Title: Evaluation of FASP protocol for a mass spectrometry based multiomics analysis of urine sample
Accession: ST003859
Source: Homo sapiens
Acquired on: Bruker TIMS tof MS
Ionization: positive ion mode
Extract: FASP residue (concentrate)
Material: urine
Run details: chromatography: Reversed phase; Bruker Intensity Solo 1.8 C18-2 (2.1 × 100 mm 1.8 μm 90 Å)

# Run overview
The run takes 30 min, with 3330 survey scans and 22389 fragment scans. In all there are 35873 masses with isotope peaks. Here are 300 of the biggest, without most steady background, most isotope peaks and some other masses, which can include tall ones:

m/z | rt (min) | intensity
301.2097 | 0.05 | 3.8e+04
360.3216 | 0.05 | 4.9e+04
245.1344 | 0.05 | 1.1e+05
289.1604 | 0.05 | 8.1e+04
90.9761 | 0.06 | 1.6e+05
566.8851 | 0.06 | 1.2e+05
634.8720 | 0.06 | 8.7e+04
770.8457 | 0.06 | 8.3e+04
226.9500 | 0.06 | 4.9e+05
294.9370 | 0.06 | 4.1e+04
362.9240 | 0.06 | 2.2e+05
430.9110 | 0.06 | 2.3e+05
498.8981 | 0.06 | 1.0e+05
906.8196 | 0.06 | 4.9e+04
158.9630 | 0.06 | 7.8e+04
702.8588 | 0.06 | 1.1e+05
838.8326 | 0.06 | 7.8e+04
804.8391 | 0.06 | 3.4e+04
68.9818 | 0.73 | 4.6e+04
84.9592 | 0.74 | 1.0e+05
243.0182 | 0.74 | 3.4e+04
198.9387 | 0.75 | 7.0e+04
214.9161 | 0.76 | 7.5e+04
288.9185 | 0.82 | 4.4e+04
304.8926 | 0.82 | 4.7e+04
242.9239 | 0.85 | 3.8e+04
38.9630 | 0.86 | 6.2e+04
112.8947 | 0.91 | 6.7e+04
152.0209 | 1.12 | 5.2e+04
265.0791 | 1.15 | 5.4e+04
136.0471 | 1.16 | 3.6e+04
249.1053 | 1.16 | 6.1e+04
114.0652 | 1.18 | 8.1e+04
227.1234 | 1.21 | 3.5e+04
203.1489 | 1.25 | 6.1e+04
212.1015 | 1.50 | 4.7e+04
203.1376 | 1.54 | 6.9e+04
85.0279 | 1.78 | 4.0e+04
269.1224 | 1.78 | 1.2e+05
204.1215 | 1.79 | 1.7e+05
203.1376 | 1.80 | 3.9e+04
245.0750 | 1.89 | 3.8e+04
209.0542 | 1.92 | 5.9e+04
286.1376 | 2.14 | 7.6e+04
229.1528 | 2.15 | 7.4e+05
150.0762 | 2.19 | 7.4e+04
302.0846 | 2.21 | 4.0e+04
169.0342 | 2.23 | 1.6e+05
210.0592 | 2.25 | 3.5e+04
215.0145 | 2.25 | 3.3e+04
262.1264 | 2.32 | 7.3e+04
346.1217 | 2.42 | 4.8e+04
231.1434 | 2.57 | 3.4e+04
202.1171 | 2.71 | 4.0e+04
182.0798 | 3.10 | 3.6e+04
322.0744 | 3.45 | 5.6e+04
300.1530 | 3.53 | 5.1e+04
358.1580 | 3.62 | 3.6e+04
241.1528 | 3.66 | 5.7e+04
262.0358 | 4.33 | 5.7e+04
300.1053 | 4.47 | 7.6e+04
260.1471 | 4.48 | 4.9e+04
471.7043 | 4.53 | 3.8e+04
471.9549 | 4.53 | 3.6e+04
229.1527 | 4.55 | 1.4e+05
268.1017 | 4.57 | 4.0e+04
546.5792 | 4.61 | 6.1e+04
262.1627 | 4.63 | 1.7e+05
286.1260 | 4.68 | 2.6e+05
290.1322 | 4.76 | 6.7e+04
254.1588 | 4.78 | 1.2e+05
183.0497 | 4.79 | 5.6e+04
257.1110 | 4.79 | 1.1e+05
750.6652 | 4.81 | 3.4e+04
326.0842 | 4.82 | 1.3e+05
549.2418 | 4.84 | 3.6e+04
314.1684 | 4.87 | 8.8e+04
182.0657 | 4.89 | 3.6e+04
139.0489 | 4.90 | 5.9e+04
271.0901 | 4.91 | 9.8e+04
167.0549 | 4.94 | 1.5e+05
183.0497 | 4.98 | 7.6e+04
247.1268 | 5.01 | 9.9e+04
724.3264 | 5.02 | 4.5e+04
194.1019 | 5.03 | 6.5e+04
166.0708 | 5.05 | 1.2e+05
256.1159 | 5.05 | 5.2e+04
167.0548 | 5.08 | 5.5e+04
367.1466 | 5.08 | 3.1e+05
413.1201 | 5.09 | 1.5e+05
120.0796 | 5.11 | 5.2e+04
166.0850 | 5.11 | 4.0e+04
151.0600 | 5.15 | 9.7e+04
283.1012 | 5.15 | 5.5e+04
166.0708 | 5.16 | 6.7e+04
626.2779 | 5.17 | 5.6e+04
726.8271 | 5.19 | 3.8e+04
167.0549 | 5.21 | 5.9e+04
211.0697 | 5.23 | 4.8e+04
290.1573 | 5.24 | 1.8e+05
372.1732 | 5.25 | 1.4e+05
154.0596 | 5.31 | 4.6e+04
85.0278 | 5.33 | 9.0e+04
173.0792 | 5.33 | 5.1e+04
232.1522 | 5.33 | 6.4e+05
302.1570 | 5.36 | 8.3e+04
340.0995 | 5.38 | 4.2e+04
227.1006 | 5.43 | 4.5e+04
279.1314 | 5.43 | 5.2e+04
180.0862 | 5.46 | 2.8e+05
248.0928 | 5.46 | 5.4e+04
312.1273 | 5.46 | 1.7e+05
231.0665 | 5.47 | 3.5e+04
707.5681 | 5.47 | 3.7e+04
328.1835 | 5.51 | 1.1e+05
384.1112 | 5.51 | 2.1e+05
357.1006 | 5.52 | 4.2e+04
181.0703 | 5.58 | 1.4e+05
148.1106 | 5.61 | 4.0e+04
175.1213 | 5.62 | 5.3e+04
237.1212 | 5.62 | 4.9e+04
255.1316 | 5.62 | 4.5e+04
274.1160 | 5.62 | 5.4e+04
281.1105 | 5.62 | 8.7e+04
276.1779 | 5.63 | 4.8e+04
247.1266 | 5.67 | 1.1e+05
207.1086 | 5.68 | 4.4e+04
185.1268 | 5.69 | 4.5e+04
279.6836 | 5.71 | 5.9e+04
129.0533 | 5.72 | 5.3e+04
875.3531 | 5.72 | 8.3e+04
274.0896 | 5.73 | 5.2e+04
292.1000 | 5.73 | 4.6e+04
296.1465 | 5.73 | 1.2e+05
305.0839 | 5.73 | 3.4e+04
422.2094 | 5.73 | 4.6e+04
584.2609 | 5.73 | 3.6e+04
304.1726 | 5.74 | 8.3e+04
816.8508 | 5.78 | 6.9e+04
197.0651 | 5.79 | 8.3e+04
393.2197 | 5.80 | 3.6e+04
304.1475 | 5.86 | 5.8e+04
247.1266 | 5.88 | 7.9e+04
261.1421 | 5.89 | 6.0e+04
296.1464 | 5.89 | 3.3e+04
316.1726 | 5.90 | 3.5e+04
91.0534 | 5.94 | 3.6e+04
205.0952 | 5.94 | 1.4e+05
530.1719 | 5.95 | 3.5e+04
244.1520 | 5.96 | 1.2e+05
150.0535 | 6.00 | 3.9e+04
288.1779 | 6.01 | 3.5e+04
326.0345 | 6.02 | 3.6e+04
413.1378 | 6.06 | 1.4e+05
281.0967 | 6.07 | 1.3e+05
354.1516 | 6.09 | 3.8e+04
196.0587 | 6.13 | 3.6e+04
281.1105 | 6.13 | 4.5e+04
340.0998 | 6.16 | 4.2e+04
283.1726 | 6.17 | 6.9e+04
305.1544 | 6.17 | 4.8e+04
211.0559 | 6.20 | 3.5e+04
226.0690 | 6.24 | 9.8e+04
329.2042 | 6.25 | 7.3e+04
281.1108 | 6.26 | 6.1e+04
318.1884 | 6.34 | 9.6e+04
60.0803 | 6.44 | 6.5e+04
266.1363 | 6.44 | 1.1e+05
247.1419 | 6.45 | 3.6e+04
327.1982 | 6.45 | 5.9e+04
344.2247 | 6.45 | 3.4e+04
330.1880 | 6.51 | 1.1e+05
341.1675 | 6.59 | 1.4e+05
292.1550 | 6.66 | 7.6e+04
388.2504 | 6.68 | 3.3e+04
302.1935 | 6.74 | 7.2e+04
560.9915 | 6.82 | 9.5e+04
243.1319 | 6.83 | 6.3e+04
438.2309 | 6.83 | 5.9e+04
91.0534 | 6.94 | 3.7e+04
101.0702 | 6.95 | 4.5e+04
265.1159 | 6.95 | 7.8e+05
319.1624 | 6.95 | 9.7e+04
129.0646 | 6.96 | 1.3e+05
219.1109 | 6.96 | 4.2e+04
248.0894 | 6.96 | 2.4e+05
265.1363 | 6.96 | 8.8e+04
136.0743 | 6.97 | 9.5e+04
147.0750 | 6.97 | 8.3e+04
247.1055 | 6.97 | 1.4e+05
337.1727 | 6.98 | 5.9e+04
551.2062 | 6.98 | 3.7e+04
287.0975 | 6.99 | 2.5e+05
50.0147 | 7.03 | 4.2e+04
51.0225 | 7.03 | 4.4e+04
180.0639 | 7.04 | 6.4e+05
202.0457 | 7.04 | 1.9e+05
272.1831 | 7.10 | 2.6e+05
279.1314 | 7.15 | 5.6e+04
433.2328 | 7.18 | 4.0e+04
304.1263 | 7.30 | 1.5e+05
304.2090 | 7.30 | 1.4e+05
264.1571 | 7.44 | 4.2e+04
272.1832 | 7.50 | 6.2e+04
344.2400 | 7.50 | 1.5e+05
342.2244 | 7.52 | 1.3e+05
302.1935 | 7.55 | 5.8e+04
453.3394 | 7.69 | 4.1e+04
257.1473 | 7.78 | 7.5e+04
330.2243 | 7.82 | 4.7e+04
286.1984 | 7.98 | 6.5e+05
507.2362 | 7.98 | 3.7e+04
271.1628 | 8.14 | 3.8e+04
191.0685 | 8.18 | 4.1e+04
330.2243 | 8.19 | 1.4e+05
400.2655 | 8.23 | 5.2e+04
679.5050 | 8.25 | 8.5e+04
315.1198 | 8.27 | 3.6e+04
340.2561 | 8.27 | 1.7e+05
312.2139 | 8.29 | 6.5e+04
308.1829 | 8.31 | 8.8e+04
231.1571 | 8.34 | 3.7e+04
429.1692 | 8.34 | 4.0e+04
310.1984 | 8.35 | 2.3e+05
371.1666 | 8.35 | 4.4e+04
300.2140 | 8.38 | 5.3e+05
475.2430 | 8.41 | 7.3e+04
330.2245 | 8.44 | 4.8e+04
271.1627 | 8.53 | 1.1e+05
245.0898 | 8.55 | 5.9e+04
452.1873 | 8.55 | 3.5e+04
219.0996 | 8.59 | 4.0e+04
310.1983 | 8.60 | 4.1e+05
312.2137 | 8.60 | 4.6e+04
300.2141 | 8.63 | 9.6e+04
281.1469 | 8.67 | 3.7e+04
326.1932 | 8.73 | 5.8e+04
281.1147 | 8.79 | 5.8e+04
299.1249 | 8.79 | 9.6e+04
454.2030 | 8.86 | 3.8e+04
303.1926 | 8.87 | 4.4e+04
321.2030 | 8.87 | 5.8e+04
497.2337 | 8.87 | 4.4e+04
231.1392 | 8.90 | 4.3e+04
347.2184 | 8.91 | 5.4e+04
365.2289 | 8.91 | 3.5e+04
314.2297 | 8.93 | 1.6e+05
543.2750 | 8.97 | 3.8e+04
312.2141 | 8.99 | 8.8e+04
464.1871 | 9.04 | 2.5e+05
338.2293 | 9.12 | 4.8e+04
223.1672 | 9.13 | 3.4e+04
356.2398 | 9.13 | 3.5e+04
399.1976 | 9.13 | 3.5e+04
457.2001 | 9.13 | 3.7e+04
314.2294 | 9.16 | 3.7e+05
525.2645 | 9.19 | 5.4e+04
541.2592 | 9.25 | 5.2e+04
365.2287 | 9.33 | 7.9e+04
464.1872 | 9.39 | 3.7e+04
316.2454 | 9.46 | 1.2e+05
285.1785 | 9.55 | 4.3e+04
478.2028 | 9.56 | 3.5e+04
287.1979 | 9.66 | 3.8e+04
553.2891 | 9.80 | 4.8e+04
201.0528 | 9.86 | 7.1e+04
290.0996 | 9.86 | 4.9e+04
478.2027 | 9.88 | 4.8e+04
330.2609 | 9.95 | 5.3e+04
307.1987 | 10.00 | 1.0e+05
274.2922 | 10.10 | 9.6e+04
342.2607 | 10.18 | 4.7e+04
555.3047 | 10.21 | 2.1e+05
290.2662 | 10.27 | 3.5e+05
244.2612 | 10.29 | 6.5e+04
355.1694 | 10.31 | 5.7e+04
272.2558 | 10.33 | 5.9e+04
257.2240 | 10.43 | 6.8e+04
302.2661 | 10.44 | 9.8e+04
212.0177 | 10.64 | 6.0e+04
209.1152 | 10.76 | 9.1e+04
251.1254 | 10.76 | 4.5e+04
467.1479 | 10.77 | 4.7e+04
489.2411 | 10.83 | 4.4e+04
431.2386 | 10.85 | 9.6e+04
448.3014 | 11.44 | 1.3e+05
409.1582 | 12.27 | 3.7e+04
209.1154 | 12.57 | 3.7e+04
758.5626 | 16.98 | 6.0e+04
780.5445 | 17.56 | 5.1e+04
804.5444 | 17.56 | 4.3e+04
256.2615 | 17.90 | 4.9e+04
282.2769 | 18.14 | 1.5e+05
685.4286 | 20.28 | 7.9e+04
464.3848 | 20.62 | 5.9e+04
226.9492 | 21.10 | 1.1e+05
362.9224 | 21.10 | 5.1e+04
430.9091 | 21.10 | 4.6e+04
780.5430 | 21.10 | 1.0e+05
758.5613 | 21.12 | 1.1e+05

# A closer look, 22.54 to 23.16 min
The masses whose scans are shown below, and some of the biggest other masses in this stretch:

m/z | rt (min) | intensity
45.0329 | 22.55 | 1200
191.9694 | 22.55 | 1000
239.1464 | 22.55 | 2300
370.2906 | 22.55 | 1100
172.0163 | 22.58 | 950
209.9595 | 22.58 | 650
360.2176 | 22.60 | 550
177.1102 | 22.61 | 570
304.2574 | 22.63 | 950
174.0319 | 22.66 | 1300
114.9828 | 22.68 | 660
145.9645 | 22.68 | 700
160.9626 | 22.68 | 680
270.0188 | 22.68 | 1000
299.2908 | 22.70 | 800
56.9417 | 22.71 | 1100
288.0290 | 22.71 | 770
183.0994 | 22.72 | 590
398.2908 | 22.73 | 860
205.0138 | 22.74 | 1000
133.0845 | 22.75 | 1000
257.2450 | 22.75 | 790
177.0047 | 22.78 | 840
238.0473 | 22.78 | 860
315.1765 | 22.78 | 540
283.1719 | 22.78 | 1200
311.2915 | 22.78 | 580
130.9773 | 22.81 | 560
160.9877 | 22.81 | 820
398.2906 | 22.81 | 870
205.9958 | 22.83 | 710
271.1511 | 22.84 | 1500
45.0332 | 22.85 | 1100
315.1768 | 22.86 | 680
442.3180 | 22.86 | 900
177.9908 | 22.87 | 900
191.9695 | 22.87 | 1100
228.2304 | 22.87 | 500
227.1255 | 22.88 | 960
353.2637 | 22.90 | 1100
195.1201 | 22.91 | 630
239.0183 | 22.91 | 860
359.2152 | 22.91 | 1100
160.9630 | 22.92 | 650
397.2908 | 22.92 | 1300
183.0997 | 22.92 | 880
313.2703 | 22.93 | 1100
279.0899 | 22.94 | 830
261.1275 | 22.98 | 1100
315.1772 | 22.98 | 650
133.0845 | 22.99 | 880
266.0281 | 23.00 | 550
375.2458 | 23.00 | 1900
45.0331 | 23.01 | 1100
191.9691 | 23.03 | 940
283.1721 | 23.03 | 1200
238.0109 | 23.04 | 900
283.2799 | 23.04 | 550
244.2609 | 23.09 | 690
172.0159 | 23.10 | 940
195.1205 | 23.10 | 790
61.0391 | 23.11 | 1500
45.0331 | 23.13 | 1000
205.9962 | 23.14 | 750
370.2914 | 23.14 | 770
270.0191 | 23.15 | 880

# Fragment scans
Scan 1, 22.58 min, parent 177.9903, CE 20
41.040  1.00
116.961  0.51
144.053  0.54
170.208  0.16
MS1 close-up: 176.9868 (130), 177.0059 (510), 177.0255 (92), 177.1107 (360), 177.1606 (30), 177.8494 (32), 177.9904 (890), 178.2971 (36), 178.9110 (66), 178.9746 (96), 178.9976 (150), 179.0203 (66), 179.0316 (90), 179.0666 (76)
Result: Likely inorganic or metal-containing ion. A better scan would help confirm this. Confidence 0.74.

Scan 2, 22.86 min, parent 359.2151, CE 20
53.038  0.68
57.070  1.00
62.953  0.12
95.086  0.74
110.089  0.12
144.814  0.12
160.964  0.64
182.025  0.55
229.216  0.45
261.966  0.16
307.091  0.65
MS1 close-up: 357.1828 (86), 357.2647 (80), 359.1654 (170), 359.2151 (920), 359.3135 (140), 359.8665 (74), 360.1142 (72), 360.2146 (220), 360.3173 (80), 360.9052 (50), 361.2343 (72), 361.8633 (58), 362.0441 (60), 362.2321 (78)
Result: Low-mass fragments fit 57.070 C4H9+, 53.038 C4H5+. No confident formula. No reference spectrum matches.

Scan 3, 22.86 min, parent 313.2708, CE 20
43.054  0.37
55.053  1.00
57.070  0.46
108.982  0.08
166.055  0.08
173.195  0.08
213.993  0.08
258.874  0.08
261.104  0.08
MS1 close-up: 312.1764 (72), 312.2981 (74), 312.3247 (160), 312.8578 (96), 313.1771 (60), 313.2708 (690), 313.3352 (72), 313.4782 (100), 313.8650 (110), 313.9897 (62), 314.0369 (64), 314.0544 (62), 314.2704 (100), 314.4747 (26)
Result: Ion formula C19H37O3+; adduct and structure open. Confidence 0.93.
Assigned peaks:
  57.070 C4H9+
  55.053 C4H7+
  43.054 C3H7+

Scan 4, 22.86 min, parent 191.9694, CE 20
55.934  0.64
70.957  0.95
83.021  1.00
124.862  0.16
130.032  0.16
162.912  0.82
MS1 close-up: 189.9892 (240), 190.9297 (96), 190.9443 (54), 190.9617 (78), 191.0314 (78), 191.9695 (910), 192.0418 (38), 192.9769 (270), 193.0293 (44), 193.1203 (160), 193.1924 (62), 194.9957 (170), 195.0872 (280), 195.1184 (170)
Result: Likely inorganic or metal-containing ion. Confidence 0.65.

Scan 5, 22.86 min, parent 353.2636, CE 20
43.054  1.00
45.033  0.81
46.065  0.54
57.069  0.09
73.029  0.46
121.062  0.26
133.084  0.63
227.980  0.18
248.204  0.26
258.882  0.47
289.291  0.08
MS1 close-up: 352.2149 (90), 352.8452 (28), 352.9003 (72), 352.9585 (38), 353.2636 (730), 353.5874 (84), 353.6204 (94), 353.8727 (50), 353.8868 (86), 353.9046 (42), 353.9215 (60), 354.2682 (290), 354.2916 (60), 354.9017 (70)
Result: Low-mass fragments fit 46.065 C2H8N+, 45.033 C2H5O+, 43.054 C3H7+. No confident formula. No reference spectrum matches.

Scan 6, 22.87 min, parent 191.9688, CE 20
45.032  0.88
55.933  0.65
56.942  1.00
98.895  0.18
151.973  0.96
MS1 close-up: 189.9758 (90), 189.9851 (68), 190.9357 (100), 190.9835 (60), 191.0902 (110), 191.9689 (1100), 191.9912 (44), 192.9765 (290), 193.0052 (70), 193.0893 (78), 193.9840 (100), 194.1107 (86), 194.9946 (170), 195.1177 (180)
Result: Likely inorganic or metal-containing ion. Confidence 0.65.

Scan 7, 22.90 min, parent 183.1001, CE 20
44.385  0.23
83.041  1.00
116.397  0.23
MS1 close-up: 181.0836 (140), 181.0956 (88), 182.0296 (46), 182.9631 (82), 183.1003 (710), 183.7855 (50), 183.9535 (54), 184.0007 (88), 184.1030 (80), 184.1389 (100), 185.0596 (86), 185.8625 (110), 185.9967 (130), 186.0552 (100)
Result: Tentative composition C10H15O3+. A better scan would help confirm this. Much of the strong signal is not assigned to this ion.

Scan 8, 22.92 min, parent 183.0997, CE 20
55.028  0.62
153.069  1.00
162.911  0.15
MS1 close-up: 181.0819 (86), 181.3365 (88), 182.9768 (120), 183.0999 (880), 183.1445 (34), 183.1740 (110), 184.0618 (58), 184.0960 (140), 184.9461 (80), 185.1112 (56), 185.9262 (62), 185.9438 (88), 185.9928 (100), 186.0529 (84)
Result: Tentative composition C10H15O3+. A better scan would help confirm this. Much of the strong signal is not assigned to this ion.

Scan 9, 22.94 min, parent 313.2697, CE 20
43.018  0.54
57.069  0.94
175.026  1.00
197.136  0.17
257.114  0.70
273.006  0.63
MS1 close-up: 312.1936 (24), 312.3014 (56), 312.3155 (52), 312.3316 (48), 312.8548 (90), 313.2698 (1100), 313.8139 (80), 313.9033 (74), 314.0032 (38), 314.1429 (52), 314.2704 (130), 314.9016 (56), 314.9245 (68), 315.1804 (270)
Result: Tentative composition C19H37O3+. A better scan would help confirm this. Much of the strong signal is not assigned to this ion.

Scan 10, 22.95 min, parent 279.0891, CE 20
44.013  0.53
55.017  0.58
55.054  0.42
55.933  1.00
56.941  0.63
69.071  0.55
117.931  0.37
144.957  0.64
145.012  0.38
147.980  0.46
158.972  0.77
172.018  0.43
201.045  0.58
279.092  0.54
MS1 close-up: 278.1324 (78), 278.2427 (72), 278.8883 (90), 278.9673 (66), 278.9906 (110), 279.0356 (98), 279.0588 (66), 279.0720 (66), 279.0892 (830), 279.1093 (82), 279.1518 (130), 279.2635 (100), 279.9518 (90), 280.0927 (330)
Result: Low-mass fragments fit 55.054 C4H7+, 55.017 C3H3O+. No confident formula. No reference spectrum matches. The spectrum may be mixed.

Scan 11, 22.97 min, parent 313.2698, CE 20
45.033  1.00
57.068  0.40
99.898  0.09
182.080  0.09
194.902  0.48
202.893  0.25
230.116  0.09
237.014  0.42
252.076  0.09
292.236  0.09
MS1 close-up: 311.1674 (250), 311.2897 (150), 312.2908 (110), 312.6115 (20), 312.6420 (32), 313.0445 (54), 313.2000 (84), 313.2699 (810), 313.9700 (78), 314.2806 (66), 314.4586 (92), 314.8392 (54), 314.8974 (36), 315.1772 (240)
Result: Tentative composition C19H37O3+. A better scan would help confirm this. Confidence 0.74.
Assigned peaks:
  57.068 C4H9+
  45.033 C2H5O+

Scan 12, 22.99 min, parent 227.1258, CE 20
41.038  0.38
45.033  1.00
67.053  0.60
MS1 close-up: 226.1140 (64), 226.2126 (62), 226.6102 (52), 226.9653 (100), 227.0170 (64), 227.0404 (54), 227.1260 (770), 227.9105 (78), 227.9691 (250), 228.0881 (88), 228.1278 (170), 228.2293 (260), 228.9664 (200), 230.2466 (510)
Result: Tentative composition C12H19O4+. Confidence 0.64.
Assigned peaks:
  67.053 C5H7+ (loss of C7H12O4)
  45.033 C2H5O+ (loss of C10H14O3)
  41.038 C3H5+ (loss of C9H14O4)

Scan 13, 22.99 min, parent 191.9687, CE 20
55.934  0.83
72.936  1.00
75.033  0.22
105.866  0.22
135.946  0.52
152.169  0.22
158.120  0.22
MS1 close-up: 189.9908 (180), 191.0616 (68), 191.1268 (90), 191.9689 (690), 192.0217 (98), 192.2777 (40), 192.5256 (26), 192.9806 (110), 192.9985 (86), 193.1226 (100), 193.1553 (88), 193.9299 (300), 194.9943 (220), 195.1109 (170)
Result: Likely inorganic or metal-containing ion. Confidence 0.65.

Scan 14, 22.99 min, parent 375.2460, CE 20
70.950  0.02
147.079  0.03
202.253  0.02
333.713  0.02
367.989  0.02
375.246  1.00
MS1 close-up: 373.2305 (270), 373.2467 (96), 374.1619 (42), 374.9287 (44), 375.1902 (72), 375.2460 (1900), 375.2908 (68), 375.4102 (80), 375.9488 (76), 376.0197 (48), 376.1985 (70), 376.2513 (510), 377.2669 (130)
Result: Tentative composition C21H36NaO4+. This ion alone may not settle the call.

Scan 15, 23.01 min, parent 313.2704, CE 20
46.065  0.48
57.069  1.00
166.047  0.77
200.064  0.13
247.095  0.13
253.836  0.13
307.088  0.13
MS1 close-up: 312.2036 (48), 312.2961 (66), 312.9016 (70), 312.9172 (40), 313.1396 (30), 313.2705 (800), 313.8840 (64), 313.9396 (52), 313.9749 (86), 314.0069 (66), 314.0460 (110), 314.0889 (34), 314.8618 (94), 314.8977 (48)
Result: Tentative composition C19H37O3+. Much of the strong signal is not assigned to this ion.

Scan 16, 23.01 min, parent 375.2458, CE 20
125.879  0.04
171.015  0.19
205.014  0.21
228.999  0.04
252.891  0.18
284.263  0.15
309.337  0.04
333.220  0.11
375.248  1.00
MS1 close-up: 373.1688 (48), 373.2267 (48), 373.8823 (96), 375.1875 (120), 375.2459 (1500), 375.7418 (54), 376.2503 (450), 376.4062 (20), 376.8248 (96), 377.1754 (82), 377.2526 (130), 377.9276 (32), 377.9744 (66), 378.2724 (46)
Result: Tentative composition C21H36NaO4+. This ion alone may not settle the call.

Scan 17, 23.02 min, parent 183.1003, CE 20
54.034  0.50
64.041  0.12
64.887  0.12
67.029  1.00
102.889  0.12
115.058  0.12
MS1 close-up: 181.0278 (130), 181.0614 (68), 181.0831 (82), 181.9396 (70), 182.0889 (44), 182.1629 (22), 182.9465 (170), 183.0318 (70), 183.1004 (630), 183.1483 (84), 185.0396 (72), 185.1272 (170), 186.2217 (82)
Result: Tentative composition C10H15O3+. A better scan would help confirm this. Much of the strong signal is not assigned to this ion.

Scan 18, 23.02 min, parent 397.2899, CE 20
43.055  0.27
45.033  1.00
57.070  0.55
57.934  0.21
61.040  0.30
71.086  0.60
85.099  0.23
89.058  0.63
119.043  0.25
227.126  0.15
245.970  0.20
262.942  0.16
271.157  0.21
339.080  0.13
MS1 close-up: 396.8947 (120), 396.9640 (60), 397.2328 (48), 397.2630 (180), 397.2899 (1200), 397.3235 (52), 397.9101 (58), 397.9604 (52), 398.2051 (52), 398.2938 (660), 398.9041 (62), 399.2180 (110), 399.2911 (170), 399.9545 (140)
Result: Low-mass fragments fit 57.070 C4H9+, 45.033 C2H5O+. No confident formula. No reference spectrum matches.

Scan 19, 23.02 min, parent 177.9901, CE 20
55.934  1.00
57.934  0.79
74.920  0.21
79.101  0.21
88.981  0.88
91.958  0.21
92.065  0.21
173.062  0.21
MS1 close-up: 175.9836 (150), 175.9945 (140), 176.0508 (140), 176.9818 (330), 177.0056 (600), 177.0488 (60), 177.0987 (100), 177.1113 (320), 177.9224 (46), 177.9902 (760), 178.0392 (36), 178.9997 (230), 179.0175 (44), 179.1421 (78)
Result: Likely inorganic or metal-containing ion. Confidence 0.65.

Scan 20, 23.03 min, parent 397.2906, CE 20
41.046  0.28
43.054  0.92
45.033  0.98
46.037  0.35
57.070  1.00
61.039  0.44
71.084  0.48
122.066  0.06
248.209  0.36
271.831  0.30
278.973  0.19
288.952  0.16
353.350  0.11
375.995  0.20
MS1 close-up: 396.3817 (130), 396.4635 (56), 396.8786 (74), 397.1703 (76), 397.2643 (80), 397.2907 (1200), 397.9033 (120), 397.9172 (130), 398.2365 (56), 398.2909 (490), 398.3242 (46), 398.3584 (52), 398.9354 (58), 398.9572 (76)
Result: Low-mass fragments fit 45.033 C2H5O+, 43.054 C3H7+. No confident formula. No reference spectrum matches.

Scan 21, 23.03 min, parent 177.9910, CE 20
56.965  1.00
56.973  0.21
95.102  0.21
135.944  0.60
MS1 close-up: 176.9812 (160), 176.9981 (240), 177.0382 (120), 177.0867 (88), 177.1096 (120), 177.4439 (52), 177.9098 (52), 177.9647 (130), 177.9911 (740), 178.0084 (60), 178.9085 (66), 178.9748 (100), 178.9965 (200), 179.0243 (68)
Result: Likely inorganic or metal-containing ion. Confidence 0.65.

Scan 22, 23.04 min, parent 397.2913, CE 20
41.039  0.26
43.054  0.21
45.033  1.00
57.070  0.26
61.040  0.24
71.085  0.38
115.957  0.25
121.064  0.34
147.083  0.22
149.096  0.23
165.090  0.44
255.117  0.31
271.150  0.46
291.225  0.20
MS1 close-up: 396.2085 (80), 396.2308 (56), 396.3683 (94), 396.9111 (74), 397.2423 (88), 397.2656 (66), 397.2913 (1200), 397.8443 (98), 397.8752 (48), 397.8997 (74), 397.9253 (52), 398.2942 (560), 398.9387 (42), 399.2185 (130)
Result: Tentative composition C23H41O5+. Confidence 0.55.
Assigned peaks:
  165.090 C10H13O2+
  149.096 C10H13O+
  121.064 C8H9O+
  71.085 C5H11+
  57.070 C4H9+
  45.033 C2H5O+
  43.054 C3H7+
  41.039 C3H5+
Chance of each structure for C23H40O5 [M+H]+:
  nonoxynol 4, CCCCCCCCCc1ccc(OCCOCCOCCOCCO)cc1: 17%
  not listed: 83%

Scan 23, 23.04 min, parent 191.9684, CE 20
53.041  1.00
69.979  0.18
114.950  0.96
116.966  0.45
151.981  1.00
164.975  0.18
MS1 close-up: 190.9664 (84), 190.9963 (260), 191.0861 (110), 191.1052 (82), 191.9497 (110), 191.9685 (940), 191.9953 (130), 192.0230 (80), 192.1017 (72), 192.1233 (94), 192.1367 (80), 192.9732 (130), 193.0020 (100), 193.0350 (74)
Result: Likely inorganic or metal-containing ion. Confidence 0.65.

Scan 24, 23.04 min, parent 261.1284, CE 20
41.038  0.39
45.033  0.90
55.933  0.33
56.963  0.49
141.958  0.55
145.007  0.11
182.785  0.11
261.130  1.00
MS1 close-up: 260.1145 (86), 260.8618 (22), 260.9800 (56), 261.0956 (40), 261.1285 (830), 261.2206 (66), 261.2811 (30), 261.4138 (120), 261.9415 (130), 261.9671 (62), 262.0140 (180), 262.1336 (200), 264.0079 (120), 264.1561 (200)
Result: Ion formula C10H22NaO6+; adduct and structure open. This ion alone may not settle the call.

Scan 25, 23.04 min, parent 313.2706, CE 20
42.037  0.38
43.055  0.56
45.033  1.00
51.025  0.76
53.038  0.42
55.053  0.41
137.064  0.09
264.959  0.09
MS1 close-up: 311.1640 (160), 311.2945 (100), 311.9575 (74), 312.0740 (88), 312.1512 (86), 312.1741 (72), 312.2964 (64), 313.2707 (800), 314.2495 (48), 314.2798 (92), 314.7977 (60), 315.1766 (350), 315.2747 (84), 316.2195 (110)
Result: Tentative composition C19H37O3+. Confidence 0.82.
Assigned peaks:
  55.053 C4H7+
  53.038 C4H5+
  45.033 C2H5O+

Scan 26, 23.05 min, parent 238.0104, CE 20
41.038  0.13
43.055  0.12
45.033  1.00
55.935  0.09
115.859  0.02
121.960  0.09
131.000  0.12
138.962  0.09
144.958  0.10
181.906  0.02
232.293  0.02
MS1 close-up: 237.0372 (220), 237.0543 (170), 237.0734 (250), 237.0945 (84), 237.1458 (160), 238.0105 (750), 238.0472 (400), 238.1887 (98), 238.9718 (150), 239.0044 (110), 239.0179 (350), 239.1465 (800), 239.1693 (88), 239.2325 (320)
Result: Low-mass fragments fit 45.033 C2H5O+, 41.038 C3H5+. Formula candidates: C5H8N3O6S+, score 0.09. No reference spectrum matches.

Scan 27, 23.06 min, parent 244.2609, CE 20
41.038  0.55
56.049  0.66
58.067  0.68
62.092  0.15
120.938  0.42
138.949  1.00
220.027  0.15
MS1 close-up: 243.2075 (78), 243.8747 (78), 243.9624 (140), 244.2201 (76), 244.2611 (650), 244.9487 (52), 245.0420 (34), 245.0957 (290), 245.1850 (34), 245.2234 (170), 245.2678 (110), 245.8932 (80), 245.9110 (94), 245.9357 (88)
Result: Low-mass fragments fit 41.038 C3H5+. No confident formula. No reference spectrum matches.

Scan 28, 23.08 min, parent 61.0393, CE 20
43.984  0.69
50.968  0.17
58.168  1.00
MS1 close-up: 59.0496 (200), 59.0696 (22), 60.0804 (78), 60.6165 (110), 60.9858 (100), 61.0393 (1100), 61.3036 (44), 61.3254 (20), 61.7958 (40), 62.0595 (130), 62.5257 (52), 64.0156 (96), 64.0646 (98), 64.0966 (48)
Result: Tentative composition CH5N2O+. A better scan would help confirm this. Much of the strong signal is not assigned to this ion.

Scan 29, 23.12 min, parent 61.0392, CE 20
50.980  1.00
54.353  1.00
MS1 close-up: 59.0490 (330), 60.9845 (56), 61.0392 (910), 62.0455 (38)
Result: Tentative composition CH5N2O+. A better scan would help confirm this. Much of the strong signal is not assigned to this ion.

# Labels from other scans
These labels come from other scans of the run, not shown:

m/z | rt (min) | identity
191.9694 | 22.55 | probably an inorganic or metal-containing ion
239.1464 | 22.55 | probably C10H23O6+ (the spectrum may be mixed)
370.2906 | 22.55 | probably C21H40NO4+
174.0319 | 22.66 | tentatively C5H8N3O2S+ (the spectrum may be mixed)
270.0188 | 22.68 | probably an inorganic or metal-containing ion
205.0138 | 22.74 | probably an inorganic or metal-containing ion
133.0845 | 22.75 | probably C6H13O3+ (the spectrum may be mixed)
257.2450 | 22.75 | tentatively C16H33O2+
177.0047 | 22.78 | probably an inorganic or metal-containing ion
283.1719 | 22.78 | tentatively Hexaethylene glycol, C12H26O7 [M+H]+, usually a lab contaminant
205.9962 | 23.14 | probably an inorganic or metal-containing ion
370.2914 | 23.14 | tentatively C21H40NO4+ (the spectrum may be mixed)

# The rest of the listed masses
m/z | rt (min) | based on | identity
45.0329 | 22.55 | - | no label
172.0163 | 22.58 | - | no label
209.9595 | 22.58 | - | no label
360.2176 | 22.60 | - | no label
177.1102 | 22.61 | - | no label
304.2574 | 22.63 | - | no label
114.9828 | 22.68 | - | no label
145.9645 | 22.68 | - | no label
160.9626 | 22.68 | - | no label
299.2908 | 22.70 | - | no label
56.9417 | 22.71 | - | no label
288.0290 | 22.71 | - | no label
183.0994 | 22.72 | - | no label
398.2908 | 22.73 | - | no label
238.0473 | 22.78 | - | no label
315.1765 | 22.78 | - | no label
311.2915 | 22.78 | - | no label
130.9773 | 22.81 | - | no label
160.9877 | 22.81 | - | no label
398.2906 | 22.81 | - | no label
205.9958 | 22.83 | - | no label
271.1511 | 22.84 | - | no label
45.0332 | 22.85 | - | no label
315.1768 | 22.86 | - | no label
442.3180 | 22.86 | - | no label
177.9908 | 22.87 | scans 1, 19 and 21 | probably an inorganic or metal-containing ion
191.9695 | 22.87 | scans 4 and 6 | probably an inorganic or metal-containing ion
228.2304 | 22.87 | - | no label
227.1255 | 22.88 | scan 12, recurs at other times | tentatively C12H19O4+ (perhaps background, or a peak's tail)
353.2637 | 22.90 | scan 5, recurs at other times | no label (perhaps background, or a peak's tail)
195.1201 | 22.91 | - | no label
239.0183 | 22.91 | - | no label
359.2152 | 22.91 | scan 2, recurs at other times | no label (perhaps background, or a peak's tail)
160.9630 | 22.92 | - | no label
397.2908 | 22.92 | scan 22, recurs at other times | tentatively C23H41O5+ (perhaps background, or a peak's tail)
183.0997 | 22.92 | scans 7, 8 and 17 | tentatively C10H15O3+ (the spectrum may be mixed)
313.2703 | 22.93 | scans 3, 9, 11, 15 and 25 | C19H37O3+
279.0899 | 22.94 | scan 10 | no label
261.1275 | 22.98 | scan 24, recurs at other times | probably C10H22NaO6+ (perhaps background, or a peak's tail)
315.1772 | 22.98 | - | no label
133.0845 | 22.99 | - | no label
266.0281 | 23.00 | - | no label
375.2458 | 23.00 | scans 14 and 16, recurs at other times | tentatively C21H36NaO4+ (perhaps background, or a peak's tail)
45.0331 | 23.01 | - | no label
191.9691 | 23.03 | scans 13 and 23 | probably an inorganic or metal-containing ion
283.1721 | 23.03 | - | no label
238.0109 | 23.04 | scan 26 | no label
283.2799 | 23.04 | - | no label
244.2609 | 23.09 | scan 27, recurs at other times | no label (perhaps background, or a peak's tail)
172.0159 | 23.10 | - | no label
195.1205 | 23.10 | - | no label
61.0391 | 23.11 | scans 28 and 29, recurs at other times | tentatively CH5N2O+ (the spectrum may be mixed) (perhaps background, or a peak's tail)
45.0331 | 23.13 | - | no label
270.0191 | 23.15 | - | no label